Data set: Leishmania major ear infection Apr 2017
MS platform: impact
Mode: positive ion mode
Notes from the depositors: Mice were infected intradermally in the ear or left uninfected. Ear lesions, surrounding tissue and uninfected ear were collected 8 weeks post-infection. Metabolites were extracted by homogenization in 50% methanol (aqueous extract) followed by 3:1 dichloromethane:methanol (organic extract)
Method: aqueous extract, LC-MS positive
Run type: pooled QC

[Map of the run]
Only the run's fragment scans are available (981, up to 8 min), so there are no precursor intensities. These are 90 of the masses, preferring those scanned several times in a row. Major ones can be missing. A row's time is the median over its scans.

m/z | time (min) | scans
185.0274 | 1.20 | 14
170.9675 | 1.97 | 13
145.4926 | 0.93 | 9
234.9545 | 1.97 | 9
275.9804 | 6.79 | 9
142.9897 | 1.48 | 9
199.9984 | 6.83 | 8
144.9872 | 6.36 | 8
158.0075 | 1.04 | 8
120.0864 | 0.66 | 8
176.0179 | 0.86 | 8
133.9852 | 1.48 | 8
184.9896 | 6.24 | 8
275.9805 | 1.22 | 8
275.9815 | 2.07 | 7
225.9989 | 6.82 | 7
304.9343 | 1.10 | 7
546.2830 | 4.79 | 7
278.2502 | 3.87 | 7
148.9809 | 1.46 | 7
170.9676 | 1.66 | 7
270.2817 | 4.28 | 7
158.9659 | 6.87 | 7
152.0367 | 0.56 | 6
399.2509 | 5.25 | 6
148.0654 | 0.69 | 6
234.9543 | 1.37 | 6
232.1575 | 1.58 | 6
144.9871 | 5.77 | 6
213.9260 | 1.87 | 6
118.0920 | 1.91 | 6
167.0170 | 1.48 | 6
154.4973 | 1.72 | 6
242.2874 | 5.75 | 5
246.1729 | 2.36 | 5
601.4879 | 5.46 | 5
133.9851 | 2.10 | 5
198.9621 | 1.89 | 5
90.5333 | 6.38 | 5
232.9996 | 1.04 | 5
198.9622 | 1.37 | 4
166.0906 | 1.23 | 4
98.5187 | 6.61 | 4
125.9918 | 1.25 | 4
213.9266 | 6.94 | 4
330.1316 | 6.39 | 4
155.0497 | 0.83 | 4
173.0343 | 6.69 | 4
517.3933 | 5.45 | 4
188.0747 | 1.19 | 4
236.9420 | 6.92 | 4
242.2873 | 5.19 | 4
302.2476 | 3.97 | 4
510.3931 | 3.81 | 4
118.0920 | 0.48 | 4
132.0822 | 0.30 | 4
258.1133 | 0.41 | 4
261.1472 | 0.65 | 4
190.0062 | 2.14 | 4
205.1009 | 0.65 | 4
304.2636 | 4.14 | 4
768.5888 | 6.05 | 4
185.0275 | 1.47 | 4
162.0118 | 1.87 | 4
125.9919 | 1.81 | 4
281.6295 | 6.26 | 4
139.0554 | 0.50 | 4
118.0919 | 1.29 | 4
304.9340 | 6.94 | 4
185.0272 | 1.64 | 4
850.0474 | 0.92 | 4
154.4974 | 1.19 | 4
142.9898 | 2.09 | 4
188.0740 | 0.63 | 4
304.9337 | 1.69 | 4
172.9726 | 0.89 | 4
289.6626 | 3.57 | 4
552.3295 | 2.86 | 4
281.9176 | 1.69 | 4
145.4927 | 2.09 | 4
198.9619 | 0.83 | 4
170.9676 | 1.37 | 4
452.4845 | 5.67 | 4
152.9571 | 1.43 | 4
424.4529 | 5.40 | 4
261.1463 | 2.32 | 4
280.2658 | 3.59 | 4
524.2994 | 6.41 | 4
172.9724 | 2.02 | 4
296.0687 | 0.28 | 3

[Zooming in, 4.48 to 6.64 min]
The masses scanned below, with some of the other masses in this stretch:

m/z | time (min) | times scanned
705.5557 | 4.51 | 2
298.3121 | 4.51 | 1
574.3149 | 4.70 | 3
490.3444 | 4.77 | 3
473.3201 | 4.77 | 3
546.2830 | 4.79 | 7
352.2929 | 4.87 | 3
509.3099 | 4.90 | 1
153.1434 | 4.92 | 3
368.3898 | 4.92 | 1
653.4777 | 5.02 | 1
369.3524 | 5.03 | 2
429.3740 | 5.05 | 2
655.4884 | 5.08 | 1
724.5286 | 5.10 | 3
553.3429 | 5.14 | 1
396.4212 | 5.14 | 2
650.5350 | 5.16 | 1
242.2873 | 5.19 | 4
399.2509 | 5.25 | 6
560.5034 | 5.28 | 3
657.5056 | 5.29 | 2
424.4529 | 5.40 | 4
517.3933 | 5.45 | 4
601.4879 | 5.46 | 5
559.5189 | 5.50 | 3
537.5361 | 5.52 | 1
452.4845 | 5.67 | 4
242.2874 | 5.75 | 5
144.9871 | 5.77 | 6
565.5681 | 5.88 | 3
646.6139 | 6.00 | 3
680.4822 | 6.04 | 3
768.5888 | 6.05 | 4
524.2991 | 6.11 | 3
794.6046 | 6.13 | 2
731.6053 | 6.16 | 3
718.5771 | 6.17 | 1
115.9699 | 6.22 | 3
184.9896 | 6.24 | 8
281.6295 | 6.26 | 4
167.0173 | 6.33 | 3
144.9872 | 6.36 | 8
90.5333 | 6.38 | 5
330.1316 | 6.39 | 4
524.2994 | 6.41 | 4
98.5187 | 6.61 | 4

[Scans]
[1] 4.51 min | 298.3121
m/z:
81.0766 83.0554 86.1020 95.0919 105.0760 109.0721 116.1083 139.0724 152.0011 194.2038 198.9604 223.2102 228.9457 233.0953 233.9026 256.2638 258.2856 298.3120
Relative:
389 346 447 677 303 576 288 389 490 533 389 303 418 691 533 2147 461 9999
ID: Best ion formula, uncertain: C19H40NO+.

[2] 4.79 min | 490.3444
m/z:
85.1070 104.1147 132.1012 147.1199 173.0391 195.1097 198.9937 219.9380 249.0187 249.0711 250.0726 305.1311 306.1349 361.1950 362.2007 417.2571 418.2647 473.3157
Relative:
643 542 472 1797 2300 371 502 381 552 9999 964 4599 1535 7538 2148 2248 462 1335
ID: Best ion formula, uncertain: C29H49NO3P+.

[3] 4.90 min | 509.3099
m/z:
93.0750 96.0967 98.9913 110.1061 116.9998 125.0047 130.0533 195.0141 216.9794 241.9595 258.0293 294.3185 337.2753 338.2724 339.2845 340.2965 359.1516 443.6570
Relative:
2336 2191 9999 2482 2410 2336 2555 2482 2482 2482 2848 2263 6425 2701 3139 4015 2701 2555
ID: No annotation.

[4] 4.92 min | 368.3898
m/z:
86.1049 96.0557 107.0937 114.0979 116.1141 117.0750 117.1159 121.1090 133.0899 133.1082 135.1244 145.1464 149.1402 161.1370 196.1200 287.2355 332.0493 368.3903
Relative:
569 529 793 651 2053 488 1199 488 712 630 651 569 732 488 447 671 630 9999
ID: No annotation.

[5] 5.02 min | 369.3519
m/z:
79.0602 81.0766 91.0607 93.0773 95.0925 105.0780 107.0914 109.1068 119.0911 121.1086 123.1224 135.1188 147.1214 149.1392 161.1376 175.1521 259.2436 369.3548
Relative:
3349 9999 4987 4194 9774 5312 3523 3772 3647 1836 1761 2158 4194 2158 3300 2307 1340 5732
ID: No annotation.

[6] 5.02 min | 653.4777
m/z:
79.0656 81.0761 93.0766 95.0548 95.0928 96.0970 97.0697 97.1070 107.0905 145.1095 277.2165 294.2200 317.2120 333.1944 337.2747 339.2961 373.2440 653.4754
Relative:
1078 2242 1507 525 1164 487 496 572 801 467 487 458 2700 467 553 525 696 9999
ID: No annotation.

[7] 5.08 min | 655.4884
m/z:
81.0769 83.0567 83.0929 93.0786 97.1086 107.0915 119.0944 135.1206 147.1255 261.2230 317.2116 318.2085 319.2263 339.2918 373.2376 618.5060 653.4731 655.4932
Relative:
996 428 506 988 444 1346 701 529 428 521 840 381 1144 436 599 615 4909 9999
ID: Unknown.

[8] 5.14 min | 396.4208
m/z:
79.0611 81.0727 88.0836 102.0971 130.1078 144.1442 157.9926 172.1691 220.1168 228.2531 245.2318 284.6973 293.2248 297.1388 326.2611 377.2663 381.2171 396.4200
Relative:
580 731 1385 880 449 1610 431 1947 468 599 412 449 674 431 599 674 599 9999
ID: Best ion formula, uncertain: C26H54NO+.

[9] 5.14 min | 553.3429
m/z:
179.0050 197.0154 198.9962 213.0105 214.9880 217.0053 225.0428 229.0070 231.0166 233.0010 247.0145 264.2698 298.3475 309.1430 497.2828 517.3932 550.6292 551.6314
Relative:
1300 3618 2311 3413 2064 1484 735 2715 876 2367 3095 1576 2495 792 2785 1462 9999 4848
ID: Precursor loses C4H8 to 497.2828.

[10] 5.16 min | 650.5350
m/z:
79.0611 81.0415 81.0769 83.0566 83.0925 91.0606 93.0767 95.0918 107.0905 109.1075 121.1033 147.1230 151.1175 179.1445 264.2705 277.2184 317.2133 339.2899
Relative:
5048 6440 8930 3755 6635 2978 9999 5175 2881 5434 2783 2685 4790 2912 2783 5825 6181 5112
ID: No confident match or formula.

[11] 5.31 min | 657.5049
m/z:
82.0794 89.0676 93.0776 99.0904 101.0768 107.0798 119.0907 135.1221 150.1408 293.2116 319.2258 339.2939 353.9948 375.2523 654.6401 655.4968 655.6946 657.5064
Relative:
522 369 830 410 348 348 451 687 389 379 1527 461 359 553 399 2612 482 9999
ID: Best ion formula, uncertain: C39H70NaO6+. The call may need more than this one scan.

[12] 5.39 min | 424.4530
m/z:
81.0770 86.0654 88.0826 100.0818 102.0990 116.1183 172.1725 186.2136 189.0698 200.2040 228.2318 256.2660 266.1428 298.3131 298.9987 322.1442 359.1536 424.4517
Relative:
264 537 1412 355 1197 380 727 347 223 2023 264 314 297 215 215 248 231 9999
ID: Unassigned.

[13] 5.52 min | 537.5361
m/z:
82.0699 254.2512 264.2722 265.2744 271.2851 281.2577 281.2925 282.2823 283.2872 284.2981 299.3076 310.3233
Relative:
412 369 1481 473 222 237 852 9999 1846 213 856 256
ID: Best ion formula, uncertain: C34H69N2O2+.
Peaks: 264.2722: C18H34N+; 282.2823: C18H36NO+; 299.3076: C18H39N2O+
Ranked candidates for C34H68N2O2 [M+H]+: 0.33 N-[2-(hexadecanoylamino)ethyl]hexadecanamide, CCCCCCCCCCCCCCCC(=O)NCCNC(=O)CCCCCCCCCCCCCCC; 0.04 N-(2-aminoethyl)-N-hexadecanoylhexadecanamide, CCCCCCCCCCCCCCCC(=O)N(CCN)C(=O)CCCCCCCCCCCCCCC; 0.63 something else

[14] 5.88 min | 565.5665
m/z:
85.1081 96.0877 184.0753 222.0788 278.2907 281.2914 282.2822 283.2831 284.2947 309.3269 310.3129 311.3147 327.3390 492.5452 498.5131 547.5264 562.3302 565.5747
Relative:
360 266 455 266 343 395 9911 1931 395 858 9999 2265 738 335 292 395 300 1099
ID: [M+H]+ of C36H72N2O2; probably N-[2-(hexadecanoylamino)ethyl]octadecanamide, CCCCCCCCCCCCCCCCCC(=O)NCCNC(=O)CCCCCCCCCCCCCCC or a near isomer. Likely class: Fatty Acyls.
Peaks: 282.2822: C18H36NO+; 309.3269: C20H41N2+; 310.3129: C20H40NO+; 327.3390: C20H43N2O+; 565.5747: C36H73N2O2+ precursor

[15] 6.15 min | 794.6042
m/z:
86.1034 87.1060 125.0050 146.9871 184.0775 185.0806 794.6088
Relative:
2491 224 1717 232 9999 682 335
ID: Best ion formula, uncertain: C46H85NO7P+. Likely class: Glycerophospholipids.
Peaks: 184.0775: C12H10NO+; 794.6088: C46H85NO7P+ precursor

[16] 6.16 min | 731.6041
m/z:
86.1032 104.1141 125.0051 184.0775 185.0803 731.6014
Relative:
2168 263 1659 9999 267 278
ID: Composition C41H84N2O6P+; not identified further. A better scan would help confirm this.
Peaks: 184.0775: C12H10NO+; 731.6014: C41H84N2O6P+ precursor

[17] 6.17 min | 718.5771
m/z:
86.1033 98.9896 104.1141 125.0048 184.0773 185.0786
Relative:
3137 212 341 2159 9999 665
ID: Ion C40H81NO7P+, likely [M+H]+ of C40H80NO7P; structure open. Likely class: Glycerophospholipids. A better scan would help confirm this.
Peaks: 184.0773: C12H10NO+

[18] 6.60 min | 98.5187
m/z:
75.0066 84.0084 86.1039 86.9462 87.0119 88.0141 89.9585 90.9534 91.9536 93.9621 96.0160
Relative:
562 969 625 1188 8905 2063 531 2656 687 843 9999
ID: Unassigned.

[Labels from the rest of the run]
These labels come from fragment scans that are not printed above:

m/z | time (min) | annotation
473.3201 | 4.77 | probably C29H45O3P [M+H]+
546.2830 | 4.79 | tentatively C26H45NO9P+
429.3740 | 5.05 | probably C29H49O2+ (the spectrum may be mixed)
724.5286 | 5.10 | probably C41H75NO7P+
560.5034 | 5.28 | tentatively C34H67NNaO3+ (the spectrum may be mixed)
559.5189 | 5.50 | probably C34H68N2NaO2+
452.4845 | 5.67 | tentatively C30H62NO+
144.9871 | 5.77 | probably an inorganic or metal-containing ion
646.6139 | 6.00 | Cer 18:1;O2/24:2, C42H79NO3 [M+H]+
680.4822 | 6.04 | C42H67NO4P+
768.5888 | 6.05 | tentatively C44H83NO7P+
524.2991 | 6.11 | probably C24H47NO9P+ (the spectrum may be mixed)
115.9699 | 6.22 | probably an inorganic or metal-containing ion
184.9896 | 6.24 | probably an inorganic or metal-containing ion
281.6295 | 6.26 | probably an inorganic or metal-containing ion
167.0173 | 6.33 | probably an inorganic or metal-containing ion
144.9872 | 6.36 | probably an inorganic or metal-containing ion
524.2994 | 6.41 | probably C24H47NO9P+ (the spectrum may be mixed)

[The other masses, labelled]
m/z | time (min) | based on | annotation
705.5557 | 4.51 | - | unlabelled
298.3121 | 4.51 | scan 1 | tentatively C19H40NO+
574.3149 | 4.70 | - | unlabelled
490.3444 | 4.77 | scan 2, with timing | probably [M+NH4]+ of the molecule that gives 473.3201 (C29H45O3P)
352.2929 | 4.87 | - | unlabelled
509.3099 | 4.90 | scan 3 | unlabelled
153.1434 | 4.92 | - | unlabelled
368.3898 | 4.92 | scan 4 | unlabelled
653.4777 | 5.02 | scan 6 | unlabelled
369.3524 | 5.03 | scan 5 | unlabelled
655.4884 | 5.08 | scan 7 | unlabelled
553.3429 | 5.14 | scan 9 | unlabelled
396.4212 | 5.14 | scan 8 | tentatively C26H54NO+
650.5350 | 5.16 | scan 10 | unlabelled
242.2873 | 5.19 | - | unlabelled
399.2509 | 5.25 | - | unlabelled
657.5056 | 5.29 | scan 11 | tentatively C39H70NaO6+
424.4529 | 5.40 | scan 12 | unlabelled
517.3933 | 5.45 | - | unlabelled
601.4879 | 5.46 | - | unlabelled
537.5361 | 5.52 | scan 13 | tentatively C34H69N2O2+
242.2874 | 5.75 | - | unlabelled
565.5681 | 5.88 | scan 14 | likely N-[2-(hexadecanoylamino)ethyl]octadecanamide or an isomer, C36H72N2O2 [M+H]+, usually a lab contaminant
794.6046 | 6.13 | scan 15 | tentatively C46H85NO7P+
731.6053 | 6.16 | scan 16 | probably C41H84N2O6P+
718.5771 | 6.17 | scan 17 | probably C40H80NO7P [M+H]+
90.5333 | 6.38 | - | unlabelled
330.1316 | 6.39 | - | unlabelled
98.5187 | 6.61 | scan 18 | unlabelled

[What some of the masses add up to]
- At 4.77 min, 2 masses probably come from one molecule, C29H45O3P: 473.3201 [M+H]+ and 490.3444 [M+NH4]+.